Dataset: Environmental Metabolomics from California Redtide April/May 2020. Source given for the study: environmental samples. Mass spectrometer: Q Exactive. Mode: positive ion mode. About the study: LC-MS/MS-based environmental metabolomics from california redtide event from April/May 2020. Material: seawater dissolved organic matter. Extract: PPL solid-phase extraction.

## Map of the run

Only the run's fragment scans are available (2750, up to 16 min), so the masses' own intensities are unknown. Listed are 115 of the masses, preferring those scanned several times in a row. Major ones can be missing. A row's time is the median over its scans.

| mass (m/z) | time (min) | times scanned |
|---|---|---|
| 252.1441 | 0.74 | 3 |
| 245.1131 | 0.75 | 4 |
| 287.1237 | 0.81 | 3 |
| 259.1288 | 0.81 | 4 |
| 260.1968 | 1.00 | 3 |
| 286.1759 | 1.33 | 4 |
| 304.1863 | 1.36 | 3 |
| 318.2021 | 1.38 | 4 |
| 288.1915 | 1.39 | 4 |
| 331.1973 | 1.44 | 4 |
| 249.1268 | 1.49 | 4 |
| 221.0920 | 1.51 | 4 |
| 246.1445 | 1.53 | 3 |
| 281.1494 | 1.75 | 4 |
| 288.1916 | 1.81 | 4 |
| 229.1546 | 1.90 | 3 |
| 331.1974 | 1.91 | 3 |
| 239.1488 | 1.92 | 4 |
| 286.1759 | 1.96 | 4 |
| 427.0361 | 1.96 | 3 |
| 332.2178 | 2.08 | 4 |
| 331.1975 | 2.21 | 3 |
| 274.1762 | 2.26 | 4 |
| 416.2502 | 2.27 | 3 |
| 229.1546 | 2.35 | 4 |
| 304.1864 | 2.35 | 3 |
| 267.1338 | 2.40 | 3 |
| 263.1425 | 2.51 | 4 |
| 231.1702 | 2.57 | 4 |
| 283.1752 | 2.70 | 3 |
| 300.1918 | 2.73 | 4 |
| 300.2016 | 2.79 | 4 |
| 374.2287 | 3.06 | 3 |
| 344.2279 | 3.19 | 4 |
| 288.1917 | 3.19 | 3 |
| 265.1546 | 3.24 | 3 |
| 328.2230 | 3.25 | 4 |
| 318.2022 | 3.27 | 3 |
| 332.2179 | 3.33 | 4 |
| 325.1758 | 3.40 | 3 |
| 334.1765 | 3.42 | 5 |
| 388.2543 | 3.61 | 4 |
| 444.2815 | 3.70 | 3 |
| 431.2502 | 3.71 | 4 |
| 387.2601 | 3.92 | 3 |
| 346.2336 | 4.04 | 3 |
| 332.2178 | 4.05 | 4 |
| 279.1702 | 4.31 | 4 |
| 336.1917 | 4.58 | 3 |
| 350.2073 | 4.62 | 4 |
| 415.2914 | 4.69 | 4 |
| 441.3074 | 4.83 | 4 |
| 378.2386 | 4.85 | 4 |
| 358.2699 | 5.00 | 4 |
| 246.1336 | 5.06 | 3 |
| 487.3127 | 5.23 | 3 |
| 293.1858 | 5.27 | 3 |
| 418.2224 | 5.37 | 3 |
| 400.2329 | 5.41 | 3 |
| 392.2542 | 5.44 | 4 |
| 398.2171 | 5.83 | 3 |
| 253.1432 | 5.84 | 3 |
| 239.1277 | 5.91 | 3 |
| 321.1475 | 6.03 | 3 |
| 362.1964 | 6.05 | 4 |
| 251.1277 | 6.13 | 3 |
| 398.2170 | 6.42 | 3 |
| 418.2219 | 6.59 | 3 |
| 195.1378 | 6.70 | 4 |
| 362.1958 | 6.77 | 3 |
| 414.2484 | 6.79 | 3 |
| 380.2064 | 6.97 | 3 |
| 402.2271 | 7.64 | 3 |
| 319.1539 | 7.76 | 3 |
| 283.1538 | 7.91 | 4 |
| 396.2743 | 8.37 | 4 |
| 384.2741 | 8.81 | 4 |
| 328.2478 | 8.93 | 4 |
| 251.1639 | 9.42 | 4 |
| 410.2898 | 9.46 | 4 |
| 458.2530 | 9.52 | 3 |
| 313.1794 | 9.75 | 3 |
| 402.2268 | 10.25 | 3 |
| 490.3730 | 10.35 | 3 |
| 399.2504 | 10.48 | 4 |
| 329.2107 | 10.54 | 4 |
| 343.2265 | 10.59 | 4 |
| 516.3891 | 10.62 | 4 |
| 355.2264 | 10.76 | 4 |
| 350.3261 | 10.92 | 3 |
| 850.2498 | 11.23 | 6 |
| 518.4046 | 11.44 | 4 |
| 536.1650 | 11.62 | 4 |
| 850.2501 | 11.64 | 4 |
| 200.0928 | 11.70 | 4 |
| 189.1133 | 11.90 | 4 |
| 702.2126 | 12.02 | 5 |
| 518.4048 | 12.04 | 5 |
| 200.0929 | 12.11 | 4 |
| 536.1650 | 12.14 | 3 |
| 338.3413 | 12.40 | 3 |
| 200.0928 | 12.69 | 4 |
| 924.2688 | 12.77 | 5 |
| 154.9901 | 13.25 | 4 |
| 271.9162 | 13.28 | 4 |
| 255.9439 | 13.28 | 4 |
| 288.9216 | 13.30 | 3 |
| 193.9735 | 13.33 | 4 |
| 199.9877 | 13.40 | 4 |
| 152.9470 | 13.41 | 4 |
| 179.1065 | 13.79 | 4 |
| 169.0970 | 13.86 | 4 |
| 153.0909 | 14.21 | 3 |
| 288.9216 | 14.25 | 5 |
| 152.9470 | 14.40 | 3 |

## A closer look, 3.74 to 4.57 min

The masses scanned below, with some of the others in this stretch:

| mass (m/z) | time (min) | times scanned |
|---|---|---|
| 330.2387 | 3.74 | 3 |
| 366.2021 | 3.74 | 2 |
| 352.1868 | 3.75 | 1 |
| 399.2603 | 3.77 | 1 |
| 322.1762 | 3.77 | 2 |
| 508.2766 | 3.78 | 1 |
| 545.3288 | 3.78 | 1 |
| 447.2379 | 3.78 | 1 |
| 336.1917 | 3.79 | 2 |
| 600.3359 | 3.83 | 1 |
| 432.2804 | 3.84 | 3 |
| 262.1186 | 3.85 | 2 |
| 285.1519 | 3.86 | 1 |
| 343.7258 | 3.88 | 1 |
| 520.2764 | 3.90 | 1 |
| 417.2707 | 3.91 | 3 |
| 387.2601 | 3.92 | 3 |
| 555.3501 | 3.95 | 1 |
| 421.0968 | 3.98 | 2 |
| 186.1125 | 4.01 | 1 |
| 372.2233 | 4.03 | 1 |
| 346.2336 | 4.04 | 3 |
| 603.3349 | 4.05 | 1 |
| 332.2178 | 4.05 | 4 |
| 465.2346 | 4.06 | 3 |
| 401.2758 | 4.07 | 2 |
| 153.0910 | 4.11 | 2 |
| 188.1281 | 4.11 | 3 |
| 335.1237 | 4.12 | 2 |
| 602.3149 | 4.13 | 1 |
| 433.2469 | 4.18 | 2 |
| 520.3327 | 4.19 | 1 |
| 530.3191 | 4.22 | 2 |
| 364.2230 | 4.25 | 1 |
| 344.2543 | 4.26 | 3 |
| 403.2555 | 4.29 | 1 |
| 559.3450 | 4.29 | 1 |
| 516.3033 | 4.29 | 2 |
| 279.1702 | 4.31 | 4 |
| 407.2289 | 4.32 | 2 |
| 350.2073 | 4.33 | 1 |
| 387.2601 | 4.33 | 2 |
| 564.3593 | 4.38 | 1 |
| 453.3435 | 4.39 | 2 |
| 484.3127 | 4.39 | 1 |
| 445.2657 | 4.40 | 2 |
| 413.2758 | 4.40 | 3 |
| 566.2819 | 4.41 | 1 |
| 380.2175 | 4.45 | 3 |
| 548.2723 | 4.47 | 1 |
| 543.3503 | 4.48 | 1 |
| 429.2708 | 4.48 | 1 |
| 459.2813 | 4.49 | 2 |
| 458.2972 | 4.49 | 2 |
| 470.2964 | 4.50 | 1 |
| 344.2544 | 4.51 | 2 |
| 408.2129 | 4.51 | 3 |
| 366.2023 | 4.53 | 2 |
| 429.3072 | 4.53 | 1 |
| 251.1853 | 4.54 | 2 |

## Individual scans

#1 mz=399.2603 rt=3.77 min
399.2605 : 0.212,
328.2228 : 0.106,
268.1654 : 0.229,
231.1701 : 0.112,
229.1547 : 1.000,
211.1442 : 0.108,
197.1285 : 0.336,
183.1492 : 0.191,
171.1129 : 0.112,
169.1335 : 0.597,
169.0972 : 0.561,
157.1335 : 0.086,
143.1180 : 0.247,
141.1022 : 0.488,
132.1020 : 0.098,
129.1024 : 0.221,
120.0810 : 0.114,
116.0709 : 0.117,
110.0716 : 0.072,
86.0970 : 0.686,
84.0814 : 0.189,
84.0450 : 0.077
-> Ion C19H35N4O5+, likely [M+H]+ of C19H34N4O5; structure open.
Fragment ions: 84.0450 C4H6NO+; 84.0814 C5H10N+; 86.0970 C5H12N+; 110.0716 C5H8N3+; 116.0709 C5H10NO2+; 120.0810 C8H10N+; 129.1024 C6H13N2O+; 132.1020 C6H14NO2+; 141.1022 C7H13N2O+; 143.1180 C7H15N2O+; 157.1335 C8H17N2O+; 169.0972 C8H13N2O2+; 169.1335 C9H17N2O+; 171.1129 C8H15N2O2+; 183.1492 C10H19N2O+; 197.1285 C10H17N2O2+; 211.1442 C11H19N2O2+; 229.1547 C11H21N2O3+; 231.1701 C11H23N2O3+; 268.1654 C13H22N3O3+; 328.2228 C16H30N3O4+; 399.2605 C19H35N4O5+ precursor

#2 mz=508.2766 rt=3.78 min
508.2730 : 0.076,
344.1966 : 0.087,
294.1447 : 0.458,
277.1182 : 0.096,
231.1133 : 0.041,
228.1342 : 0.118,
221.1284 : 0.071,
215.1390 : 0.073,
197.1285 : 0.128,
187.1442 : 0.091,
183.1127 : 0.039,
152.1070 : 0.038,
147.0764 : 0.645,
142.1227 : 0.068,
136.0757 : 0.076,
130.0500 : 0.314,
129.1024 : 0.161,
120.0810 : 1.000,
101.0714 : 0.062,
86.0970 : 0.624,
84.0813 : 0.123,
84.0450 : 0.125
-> Ion C24H38N5O7+, likely [M+H]+ of C24H37N5O7; structure open. Likely class: Polypeptides.
Fragment ions: 84.0450 C4H6NO+; 84.0813 C5H10N+; 86.0970 C5H12N+; 101.0714 C4H9N2O+; 120.0810 C8H10N+; 129.1024 C6H13N2O+; 130.0500 C5H8NO3+; 136.0757 C8H10NO+; 142.1227 C8H16NO+; 147.0764 C5H11N2O3+; 187.1442 C9H19N2O2+; 197.1285 C10H17N2O2+; 215.1390 C10H19N2O3+; 221.1284 C12H17N2O2+; 228.1342 C10H18N3O3+; 231.1133 C13H15N2O2+; 277.1182 C14H17N2O4+; 294.1447 C14H20N3O4+; 344.1966 C19H26N3O3+; 508.2730 C24H38N5O7+ precursor

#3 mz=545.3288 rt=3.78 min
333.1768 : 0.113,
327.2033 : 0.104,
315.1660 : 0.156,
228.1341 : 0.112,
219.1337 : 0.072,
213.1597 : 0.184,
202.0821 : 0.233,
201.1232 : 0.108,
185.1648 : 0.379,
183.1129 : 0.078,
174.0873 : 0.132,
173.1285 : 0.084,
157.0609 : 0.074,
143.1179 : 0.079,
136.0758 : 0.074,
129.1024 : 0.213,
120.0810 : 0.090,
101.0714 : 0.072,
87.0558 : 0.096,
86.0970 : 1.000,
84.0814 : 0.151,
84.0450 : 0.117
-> Ion C24H45N6O8+, likely [M+H]+ of C24H44N6O8; structure open. Likely class: Carboxylic acids and derivatives.
Fragment ions: 84.0450 C4H6NO+; 84.0814 C5H10N+; 86.0970 C5H12N+; 87.0558 C3H7N2O+; 101.0714 C4H9N2O+; 120.0810 C8H10N+; 129.1024 C6H13N2O+; 136.0758 C8H10NO+; 143.1179 C7H15N2O+; 157.0609 C6H9N2O3+; 173.1285 C8H17N2O2+; 174.0873 C6H12N3O3+; 183.1129 C9H15N2O2+; 185.1648 C10H21N2O+; 201.1232 C9H17N2O3+; 202.0821 C7H12N3O4+; 213.1597 C11H21N2O2+; 219.1337 C9H19N2O4+; 228.1341 C10H18N3O3+; 315.1660 C13H23N4O5+; 327.2033 C15H27N4O4+; 333.1768 C13H25N4O6+

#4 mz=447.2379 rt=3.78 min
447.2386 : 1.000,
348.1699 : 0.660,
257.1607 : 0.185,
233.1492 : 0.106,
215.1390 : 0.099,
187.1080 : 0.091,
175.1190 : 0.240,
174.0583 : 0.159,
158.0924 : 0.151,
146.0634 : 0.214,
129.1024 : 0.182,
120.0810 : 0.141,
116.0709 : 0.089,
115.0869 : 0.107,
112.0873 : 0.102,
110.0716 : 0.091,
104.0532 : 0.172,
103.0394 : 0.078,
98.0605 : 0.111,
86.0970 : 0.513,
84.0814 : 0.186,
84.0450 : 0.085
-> Ion C18H35N6O5S+, likely [M+H]+ of C18H34N6O5S; structure open.
Fragment ions: 84.0450 C4H6NO+; 84.0814 C5H10N+; 86.0970 C5H12N+; 98.0605 C5H8NO+; 103.0394 C4H7O3+; 104.0532 C4H10NS+; 110.0716 C5H8N3+; 112.0873 C5H10N3+; 115.0869 C5H11N2O+; 116.0709 C5H10NO2+; 120.0810 C8H10N+; 129.1024 C6H13N2O+; 146.0634 C6H12NOS+; 158.0924 C6H12N3O2+; 174.0583 C7H12NO2S+; 175.1190 C6H15N4O2+; 187.1080 C8H15N2O3+; 215.1390 C10H19N2O3+; 233.1492 C10H21N2O4+; 257.1607 C11H21N4O3+; 348.1699 C13H26N5O4S+; 447.2386 C18H35N6O5S+ precursor

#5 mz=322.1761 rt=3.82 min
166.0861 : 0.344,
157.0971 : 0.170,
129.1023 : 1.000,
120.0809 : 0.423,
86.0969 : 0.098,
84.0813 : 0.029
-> Ion C16H24N3O4+, likely [M+H]+ of C16H23N3O4; structure open.
Fragment ions: 86.0969 C5H12N+; 120.0809 C8H10N+; 129.1023 C6H13N2O+; 157.0971 C7H13N2O2+; 166.0861 C9H12NO2+

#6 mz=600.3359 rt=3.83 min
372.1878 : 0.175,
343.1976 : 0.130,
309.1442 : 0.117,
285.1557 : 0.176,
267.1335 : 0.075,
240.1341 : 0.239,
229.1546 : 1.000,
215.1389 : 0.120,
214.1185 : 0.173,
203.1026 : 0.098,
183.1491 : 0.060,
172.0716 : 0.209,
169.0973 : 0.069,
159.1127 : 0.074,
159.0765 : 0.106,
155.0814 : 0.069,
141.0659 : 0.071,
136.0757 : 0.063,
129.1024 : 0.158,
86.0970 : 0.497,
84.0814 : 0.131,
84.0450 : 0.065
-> Ion C26H46N7O9+, likely [M+H]+ of C26H45N7O9; structure open.
Fragment ions: 84.0450 C4H6NO+; 84.0814 C5H10N+; 86.0970 C5H12N+; 129.1024 C6H13N2O+; 136.0757 C8H10NO+; 141.0659 C6H9N2O2+; 155.0814 C7H11N2O2+; 159.0765 C6H11N2O3+; 159.1127 C7H15N2O2+; 169.0973 C8H13N2O2+; 172.0716 C6H10N3O3+; 183.1491 C10H19N2O+; 203.1026 C8H15N2O4+; 214.1185 C9H16N3O3+; 215.1389 C10H19N2O3+; 229.1546 C11H21N2O3+; 240.1341 C11H18N3O3+; 267.1335 C13H19N2O4+; 309.1442 C15H21N2O5+; 372.1878 C15H26N5O6+

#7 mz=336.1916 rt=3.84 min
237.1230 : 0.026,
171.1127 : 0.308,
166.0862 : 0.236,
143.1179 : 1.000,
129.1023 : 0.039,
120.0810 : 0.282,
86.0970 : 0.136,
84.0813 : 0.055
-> Ion C17H26N3O4+, likely [M+H]+ of C17H25N3O4; structure open.
Fragment ions: 84.0813 C5H10N+; 86.0970 C5H12N+; 120.0810 C8H10N+; 143.1179 C7H15N2O+; 166.0862 C9H12NO2+; 171.1127 C8H15N2O2+
Candidates for C17H25N3O4 [M+H]+, with the chance of each: Gly-Leu-Phe, CC(C)CC(NC(=O)CN)C(=O)NC(Cc1ccccc1)C(=O)O 20%; Leu-Gly-Phe, CC(C)CC(N)C(=O)NCC(=O)NC(Cc1ccccc1)C(=O)O 5%; Val-Ala-Phe, CC(NC(=O)C(N)C(C)C)C(=O)NC(Cc1ccccc1)C(=O)O 4%; none of these 71%

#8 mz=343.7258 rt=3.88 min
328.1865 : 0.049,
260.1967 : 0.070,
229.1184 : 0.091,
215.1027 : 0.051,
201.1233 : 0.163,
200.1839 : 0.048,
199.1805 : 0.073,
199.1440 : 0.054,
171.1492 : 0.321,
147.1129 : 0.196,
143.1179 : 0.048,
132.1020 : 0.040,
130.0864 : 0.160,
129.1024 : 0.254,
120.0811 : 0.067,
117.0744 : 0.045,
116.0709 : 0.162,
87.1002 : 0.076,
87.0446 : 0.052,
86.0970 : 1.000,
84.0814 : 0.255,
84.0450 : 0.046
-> By mass alone: 130.0864 C6H12NO2+, 129.1024 C6H13N2O+, 120.0811 C8H10N+, 116.0709 C5H10NO2+, 87.0446 C4H7O2+, 86.0970 C5H12N+, 84.0814 C5H10N+. Often a marker: 86.0970 (leucine or isoleucine immonium), 84.0814 (lysine or pipecolate immonium); isomers are possible.

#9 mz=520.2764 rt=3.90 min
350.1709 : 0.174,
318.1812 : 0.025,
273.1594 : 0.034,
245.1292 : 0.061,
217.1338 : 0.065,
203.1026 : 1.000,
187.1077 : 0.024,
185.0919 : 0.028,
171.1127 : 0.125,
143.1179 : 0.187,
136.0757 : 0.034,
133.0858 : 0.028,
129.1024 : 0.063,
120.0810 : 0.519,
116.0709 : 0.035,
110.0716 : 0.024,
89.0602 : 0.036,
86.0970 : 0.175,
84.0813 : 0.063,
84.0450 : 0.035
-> Ion C25H38N5O7+, likely [M+H]+ of C25H37N5O7; structure open. Likely class: Polypeptides.
Fragment ions: 84.0813 C5H10N+; 86.0970 C5H12N+; 120.0810 C8H10N+; 129.1024 C6H13N2O+; 143.1179 C7H15N2O+; 171.1127 C8H15N2O2+; 203.1026 C8H15N2O4+; 217.1338 C13H17N2O+; 245.1292 C14H17N2O2+; 350.1709 C17H24N3O5+

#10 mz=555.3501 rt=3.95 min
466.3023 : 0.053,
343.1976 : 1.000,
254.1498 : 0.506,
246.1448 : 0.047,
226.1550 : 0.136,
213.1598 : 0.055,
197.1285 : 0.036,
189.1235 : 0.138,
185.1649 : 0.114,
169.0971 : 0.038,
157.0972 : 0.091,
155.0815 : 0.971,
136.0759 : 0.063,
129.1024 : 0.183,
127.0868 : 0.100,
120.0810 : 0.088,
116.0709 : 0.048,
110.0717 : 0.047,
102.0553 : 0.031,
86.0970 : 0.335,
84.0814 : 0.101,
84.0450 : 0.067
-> Ion C26H47N6O7+, likely [M+H]+ of C26H46N6O7; structure open. Likely class: Polypeptides.
Fragment ions: 84.0450 C4H6NO+; 84.0814 C5H10N+; 86.0970 C5H12N+; 110.0717 C5H8N3+; 116.0709 C5H10NO2+; 120.0810 C8H10N+; 127.0868 C6H11N2O+; 129.1024 C6H13N2O+; 136.0759 C8H10NO+; 155.0815 C7H11N2O2+; 157.0972 C7H13N2O2+; 185.1649 C10H21N2O+; 189.1235 C8H17N2O3+; 213.1598 C11H21N2O2+; 226.1550 C11H20N3O2+; 246.1448 C10H20N3O4+; 254.1498 C12H20N3O3+; 343.1976 C15H27N4O5+; 466.3023 C23H40N5O5+

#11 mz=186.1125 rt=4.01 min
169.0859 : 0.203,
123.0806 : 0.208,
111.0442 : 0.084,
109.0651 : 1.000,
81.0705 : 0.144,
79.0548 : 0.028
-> The ion is C9H16NO3+.
Fragment ions: 81.0705 C6H9+; 109.0651 C7H9O+; 111.0442 C6H7O2+; 123.0806 C8H11O+; 169.0859 C9H13O3+

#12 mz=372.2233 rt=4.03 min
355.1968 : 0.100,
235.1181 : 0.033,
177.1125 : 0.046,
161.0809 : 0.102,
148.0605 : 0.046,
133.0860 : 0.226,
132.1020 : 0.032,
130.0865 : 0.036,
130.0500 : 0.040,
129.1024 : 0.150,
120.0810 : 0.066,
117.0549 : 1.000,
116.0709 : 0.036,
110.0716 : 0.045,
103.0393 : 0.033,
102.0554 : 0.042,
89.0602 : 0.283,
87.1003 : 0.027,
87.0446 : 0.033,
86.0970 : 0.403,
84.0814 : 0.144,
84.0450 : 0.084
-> The ion is C15H34NO9+. Likely class: Carboxylic acids and derivatives.
Fragment ions: 89.0602 C4H9O2+; 117.0549 C5H9O3+; 161.0809 C7H13O4+; 177.1125 C8H17O4+; 355.1968 C15H31O9+

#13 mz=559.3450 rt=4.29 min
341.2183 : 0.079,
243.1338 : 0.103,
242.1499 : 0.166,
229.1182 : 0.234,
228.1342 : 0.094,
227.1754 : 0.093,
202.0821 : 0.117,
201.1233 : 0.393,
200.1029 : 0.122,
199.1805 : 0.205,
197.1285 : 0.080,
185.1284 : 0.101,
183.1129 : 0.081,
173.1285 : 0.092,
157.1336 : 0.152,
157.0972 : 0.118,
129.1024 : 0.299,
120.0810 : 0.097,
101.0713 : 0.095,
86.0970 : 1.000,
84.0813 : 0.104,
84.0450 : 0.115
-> Ion C25H47N6O8+, likely [M+H]+ of C25H46N6O8; structure open.
Fragment ions: 84.0450 C4H6NO+; 84.0813 C5H10N+; 86.0970 C5H12N+; 101.0713 C4H9N2O+; 120.0810 C8H10N+; 129.1024 C6H13N2O+; 157.0972 C7H13N2O2+; 157.1336 C8H17N2O+; 173.1285 C8H17N2O2+; 183.1129 C9H15N2O2+; 185.1284 C9H17N2O2+; 197.1285 C10H17N2O2+; 199.1805 C11H23N2O+; 200.1029 C8H14N3O3+; 201.1233 C9H17N2O3+; 202.0821 C7H12N3O4+; 227.1754 C12H23N2O2+; 228.1342 C10H18N3O3+; 229.1182 C10H17N2O4+; 242.1499 C11H20N3O3+; 243.1338 C11H19N2O4+

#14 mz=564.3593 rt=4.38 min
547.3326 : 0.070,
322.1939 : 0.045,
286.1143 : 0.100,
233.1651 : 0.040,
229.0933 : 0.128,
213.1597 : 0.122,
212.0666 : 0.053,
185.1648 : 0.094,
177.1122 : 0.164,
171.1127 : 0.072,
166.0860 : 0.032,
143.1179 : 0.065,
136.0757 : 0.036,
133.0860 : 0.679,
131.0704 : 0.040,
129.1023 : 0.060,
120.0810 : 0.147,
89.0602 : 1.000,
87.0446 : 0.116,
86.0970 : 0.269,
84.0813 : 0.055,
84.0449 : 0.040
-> The ion is C24H54NO13+. Likely class: Organooxygen compounds.
Fragment ions: 87.0446 C4H7O2+; 89.0602 C4H9O2+; 131.0704 C6H11O3+; 177.1122 C8H17O4+; 286.1143 C9H20NO9+; 547.3326 C24H51O13+

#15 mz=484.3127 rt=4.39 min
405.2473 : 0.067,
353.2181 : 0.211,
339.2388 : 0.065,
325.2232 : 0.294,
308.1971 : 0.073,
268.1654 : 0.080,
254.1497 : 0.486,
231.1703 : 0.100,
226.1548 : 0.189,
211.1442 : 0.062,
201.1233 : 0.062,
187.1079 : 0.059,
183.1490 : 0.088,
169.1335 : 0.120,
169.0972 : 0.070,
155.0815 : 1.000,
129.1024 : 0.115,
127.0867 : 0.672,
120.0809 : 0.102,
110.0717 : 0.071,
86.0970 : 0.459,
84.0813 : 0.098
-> Ion C23H42N5O6+, likely [M+H]+ of C23H41N5O6; structure open. Likely class: Polypeptides.
Fragment ions: 84.0813 C5H10N+; 86.0970 C5H12N+; 110.0717 C5H8N3+; 120.0809 C8H10N+; 127.0867 C6H11N2O+; 129.1024 C6H13N2O+; 155.0815 C7H11N2O2+; 169.0972 C8H13N2O2+; 169.1335 C9H17N2O+; 183.1490 C10H19N2O+; 187.1079 C8H15N2O3+; 201.1233 C9H17N2O3+; 211.1442 C11H19N2O2+; 226.1548 C11H20N3O2+; 231.1703 C11H23N2O3+; 254.1497 C12H20N3O3+; 268.1654 C13H22N3O3+; 308.1971 C16H26N3O3+; 325.2232 C16H29N4O3+; 339.2388 C17H31N4O3+; 353.2181 C17H29N4O4+
Candidates for C23H41N5O6 [M+H]+, with the chance of each: CCC(C)C(NC(=O)C(NC(=O)C(NC(=O)C1CCCN1C(=O)CN)C(C)C)C(C)C)C(=O)O (in silico) 7%; CC(C)CC(NC(=O)C(NC(=O)C(NC(=O)C1CCCN1C(=O)CN)C(C)C)C(C)C)C(=O)O (in silico) 5%; none of these 88%

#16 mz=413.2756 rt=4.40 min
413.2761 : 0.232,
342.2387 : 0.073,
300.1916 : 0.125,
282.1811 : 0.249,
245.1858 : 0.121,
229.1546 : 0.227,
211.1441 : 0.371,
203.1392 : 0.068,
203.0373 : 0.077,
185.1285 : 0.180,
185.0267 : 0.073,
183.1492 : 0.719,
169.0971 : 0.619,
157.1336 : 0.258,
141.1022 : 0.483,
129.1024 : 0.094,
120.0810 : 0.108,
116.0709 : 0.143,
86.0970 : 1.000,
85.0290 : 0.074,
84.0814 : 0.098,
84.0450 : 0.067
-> Ion C20H37N4O5+, likely [M+H]+ of C20H36N4O5; structure open. Likely class: Polypeptides.
Fragment ions: 84.0450 C4H6NO+; 84.0814 C5H10N+; 85.0290 C4H5O2+; 86.0970 C5H12N+; 116.0709 C5H10NO2+; 120.0810 C8H10N+; 129.1024 C6H13N2O+; 141.1022 C7H13N2O+; 157.1336 C8H17N2O+; 169.0971 C8H13N2O2+; 183.1492 C10H19N2O+; 185.1285 C9H17N2O2+; 203.1392 C9H19N2O3+; 211.1441 C11H19N2O2+; 229.1546 C11H21N2O3+; 245.1858 C12H25N2O3+; 282.1811 C14H24N3O3+; 300.1916 C14H26N3O4+; 342.2387 C17H32N3O4+; 413.2761 C20H37N4O5+ precursor

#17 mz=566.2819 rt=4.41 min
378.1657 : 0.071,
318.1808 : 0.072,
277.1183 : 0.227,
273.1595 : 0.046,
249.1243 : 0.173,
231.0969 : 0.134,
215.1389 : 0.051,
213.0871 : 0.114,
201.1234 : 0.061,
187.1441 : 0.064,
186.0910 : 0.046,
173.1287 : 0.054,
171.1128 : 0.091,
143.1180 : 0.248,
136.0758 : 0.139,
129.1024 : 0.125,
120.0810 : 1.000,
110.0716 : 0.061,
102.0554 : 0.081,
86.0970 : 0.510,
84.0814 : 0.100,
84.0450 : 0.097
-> Ion C26H40N5O9+, likely [M+H]+ of C26H39N5O9; structure open. Likely class: Carboxylic acids and derivatives.
Fragment ions: 84.0450 C4H6NO+; 84.0814 C5H10N+; 86.0970 C5H12N+; 102.0554 C4H8NO2+; 110.0716 C5H8N3+; 120.0810 C8H10N+; 129.1024 C6H13N2O+; 136.0758 C8H10NO+; 143.1180 C7H15N2O+; 171.1128 C8H15N2O2+; 173.1287 C8H17N2O2+; 186.0910 C12H12NO+; 187.1441 C9H19N2O2+; 201.1234 C9H17N2O3+; 213.0871 C9H13N2O4+; 215.1389 C10H19N2O3+; 231.0969 C9H15N2O5+; 249.1243 C13H17N2O3+; 273.1595 C16H21N2O2+; 277.1183 C14H17N2O4+; 318.1808 C17H24N3O3+; 378.1657 C18H24N3O6+

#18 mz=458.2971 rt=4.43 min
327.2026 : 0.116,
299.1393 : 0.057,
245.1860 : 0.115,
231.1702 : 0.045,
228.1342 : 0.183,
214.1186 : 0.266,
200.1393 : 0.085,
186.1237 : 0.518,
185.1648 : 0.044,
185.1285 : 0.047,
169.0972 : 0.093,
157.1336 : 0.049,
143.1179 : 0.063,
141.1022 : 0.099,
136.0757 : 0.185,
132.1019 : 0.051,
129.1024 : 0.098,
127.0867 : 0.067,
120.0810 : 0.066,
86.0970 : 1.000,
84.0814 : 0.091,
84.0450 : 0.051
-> Ion C21H40N5O6+, likely [M+H]+ of C21H39N5O6; structure open.
Fragment ions: 84.0450 C4H6NO+; 84.0814 C5H10N+; 86.0970 C5H12N+; 120.0810 C8H10N+; 127.0867 C6H11N2O+; 129.1024 C6H13N2O+; 132.1019 C6H14NO2+; 136.0757 C8H10NO+; 141.1022 C7H13N2O+; 143.1179 C7H15N2O+; 157.1336 C8H17N2O+; 169.0972 C8H13N2O2+; 185.1285 C9H17N2O2+; 185.1648 C10H21N2O+; 186.1237 C8H16N3O2+; 200.1393 C9H18N3O2+; 214.1186 C9H16N3O3+; 228.1342 C10H18N3O3+; 231.1702 C11H23N2O3+; 245.1860 C12H25N2O3+; 327.2026 C15H27N4O4+

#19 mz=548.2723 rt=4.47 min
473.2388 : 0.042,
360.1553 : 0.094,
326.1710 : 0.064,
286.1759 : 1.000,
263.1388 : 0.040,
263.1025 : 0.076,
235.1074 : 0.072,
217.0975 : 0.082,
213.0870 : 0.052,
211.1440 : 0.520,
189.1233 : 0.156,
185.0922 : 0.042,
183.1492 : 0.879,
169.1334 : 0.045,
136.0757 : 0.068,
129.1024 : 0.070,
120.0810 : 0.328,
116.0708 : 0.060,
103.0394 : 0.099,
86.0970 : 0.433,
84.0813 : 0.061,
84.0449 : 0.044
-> Ion C26H38N5O8+, likely [M+H]+ of C26H37N5O8; structure open. Likely class: Polypeptides.
Fragment ions: 84.0449 C4H6NO+; 84.0813 C5H10N+; 86.0970 C5H12N+; 103.0394 C4H7O3+; 116.0708 C5H10NO2+; 120.0810 C8H10N+; 129.1024 C6H13N2O+; 136.0757 C8H10NO+; 169.1334 C9H17N2O+; 183.1492 C10H19N2O+; 185.0922 C8H13N2O3+; 189.1233 C8H17N2O3+; 211.1440 C11H19N2O2+; 213.0870 C9H13N2O4+; 217.0975 C12H13N2O2+; 235.1074 C12H15N2O3+; 263.1025 C13H15N2O4+; 286.1759 C13H24N3O4+; 326.1710 C15H24N3O5+; 360.1553 C18H22N3O5+; 473.2388 C24H33N4O6+

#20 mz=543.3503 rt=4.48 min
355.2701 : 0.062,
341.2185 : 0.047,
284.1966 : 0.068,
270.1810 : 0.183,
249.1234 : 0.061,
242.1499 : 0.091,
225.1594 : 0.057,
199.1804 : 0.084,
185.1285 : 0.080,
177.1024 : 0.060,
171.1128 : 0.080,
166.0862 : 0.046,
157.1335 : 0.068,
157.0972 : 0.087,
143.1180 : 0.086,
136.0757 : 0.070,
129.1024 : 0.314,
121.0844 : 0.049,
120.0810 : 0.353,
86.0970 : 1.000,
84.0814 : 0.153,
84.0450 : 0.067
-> By mass alone: 171.1128 C8H15N2O2+, 157.1335 C8H17N2O+, 157.0972 C7H13N2O2+, 143.1180 C7H15N2O+, 136.0757 C8H10NO+, 129.1024 C6H13N2O+, 120.0810 C8H10N+, 86.0970 C5H12N+, 84.0814 C5H10N+, 84.0450 C4H6NO+. Often a marker: 120.0810 (phenylalanine immonium), 86.0970 (leucine or isoleucine immonium), 84.0814 (lysine or pipecolate immonium); isomers are possible.

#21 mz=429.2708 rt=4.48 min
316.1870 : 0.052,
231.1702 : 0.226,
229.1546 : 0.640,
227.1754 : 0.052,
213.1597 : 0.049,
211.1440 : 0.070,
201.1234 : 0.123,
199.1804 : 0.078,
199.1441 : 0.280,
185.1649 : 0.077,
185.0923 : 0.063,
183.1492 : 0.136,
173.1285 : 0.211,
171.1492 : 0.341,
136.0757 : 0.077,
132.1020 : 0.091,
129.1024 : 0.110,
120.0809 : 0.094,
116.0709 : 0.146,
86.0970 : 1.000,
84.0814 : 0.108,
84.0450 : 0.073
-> Ion C20H37N4O6+, likely [M+H]+ of C20H36N4O6; structure open.
Fragment ions: 84.0450 C4H6NO+; 84.0814 C5H10N+; 86.0970 C5H12N+; 116.0709 C5H10NO2+; 120.0809 C8H10N+; 129.1024 C6H13N2O+; 132.1020 C6H14NO2+; 136.0757 C8H10NO+; 171.1492 C9H19N2O+; 173.1285 C8H17N2O2+; 183.1492 C10H19N2O+; 185.0923 C8H13N2O3+; 185.1649 C10H21N2O+; 199.1441 C10H19N2O2+; 199.1804 C11H23N2O+; 201.1234 C9H17N2O3+; 211.1440 C11H19N2O2+; 213.1597 C11H21N2O2+; 227.1754 C12H23N2O2+; 229.1546 C11H21N2O3+; 231.1702 C11H23N2O3+; 316.1870 C14H26N3O5+

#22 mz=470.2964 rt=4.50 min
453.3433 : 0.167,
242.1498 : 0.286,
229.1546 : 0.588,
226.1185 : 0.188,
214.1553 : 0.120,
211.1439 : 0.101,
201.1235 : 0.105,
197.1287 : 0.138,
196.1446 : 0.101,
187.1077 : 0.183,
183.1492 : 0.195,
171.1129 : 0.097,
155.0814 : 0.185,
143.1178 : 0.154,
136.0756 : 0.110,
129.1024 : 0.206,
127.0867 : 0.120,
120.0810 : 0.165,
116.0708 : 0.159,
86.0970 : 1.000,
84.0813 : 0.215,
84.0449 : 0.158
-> [M+H]+ of C22H39N5O6; a weak lead is CCC(C)C(NC(=O)C1CCCN1C(=O)C(CCC(N)=O)NC(=O)C(N)CC(C)C)C(=O)O or something close to it.
Fragment ions: 84.0449 C4H6NO+; 84.0813 C5H10N+; 86.0970 C5H12N+; 116.0708 C5H10NO2+; 120.0810 C8H10N+; 127.0867 C6H11N2O+; 129.1024 C6H13N2O+; 136.0756 C8H10NO+; 143.1178 C7H15N2O+; 155.0814 C7H11N2O2+; 171.1129 C8H15N2O2+; 183.1492 C10H19N2O+; 187.1077 C8H15N2O3+; 196.1446 C10H18N3O+; 197.1287 C10H17N2O2+; 201.1235 C9H17N2O3+; 211.1439 C11H19N2O2+; 214.1553 C10H20N3O2+; 226.1185 C10H16N3O3+; 229.1546 C11H21N2O3+; 242.1498 C11H20N3O3+

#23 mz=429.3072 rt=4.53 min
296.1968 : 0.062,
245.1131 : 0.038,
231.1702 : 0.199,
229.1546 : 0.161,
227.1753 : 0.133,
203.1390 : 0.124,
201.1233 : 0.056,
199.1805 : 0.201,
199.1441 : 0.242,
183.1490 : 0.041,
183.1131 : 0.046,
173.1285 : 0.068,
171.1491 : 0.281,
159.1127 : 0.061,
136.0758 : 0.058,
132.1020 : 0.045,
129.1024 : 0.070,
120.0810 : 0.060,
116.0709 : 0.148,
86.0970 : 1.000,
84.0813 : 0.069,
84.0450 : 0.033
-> Ion C21H41N4O5+, likely [M+H]+ of C21H40N4O5; structure open.
Fragment ions: 84.0813 C5H10N+; 86.0970 C5H12N+; 116.0709 C5H10NO2+; 120.0810 C8H10N+; 129.1024 C6H13N2O+; 132.1020 C6H14NO2+; 136.0758 C8H10NO+; 159.1127 C7H15N2O2+; 171.1491 C9H19N2O+; 173.1285 C8H17N2O2+; 183.1131 C9H15N2O2+; 183.1490 C10H19N2O+; 199.1441 C10H19N2O2+; 199.1805 C11H23N2O+; 201.1233 C9H17N2O3+; 203.1390 C9H19N2O3+; 227.1753 C12H23N2O2+; 229.1546 C11H21N2O3+; 231.1702 C11H23N2O3+; 296.1968 C15H26N3O3+

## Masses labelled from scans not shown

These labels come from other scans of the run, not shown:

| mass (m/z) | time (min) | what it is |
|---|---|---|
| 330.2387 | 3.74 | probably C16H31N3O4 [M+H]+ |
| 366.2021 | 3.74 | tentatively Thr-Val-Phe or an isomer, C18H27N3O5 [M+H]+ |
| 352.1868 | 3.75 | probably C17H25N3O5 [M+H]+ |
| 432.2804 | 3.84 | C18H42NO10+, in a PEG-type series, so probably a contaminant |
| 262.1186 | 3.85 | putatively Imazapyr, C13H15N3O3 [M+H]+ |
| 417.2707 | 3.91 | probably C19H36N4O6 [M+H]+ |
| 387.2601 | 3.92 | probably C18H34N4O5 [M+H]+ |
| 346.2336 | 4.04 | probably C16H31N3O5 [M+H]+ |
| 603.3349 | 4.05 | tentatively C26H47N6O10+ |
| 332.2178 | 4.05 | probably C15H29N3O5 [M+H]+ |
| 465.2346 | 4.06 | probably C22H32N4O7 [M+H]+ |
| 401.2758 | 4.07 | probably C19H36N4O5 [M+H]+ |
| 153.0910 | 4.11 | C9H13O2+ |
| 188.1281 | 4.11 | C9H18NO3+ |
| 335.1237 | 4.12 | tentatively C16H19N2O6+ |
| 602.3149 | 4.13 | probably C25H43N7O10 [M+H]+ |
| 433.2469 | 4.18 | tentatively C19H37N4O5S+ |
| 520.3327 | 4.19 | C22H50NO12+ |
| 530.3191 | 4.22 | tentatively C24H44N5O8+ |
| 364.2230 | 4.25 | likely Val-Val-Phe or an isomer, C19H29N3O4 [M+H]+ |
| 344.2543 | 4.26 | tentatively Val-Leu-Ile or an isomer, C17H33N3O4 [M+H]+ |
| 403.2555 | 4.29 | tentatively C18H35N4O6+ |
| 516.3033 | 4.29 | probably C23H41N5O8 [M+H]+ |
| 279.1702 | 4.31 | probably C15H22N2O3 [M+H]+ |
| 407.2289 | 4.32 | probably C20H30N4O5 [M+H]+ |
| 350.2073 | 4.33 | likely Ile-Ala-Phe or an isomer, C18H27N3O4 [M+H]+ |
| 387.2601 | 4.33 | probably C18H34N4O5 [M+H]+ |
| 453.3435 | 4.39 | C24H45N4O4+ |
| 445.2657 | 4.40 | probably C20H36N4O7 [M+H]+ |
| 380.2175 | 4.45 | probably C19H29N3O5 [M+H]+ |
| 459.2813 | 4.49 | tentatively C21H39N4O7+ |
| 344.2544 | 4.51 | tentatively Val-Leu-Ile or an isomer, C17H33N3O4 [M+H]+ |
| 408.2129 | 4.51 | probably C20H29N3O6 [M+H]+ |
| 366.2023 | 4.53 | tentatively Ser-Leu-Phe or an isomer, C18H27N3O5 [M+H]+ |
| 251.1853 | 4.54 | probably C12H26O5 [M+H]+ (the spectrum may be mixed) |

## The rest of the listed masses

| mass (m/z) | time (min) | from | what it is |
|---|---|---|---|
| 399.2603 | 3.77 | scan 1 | probably C19H34N4O5 [M+H]+ |
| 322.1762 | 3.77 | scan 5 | probably C16H23N3O4 [M+H]+ |
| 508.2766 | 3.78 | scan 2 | probably C24H37N5O7 [M+H]+ |
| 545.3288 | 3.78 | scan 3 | probably C24H44N6O8 [M+H]+ |
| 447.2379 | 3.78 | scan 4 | probably C18H34N6O5S [M+H]+ |
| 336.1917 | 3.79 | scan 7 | probably C17H25N3O4 [M+H]+ |
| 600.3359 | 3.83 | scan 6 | probably C26H45N7O9 [M+H]+ |
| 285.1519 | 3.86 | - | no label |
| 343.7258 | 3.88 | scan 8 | no label |
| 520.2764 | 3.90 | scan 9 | probably C25H37N5O7 [M+H]+ |
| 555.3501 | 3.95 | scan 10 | probably C26H46N6O7 [M+H]+ |
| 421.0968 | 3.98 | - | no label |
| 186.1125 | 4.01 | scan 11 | C9H16NO3+ |
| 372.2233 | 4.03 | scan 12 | C15H34NO9+ |
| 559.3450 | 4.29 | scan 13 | probably C25H46N6O8 [M+H]+ |
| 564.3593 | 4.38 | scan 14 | C24H54NO13+ |
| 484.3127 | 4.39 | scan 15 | probably C23H41N5O6 [M+H]+ |
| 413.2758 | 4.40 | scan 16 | probably C20H36N4O5 [M+H]+ |
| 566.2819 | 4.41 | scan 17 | probably C26H39N5O9 [M+H]+ |
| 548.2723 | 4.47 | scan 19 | probably C26H37N5O8 [M+H]+ |
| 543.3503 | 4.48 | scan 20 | no label |
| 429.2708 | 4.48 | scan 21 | probably C20H36N4O6 [M+H]+ |
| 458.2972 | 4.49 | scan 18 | probably C21H39N5O6 [M+H]+ |
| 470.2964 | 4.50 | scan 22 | tentatively CCC(C)C(NC(=O)C1CCCN1C(=O)C(CCC(N)=O)NC(=O)C(N)CC(C)C)C(=O)O or an isomer, C22H39N5O6 [M+H]+ |
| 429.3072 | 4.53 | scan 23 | probably C21H40N4O5 [M+H]+ |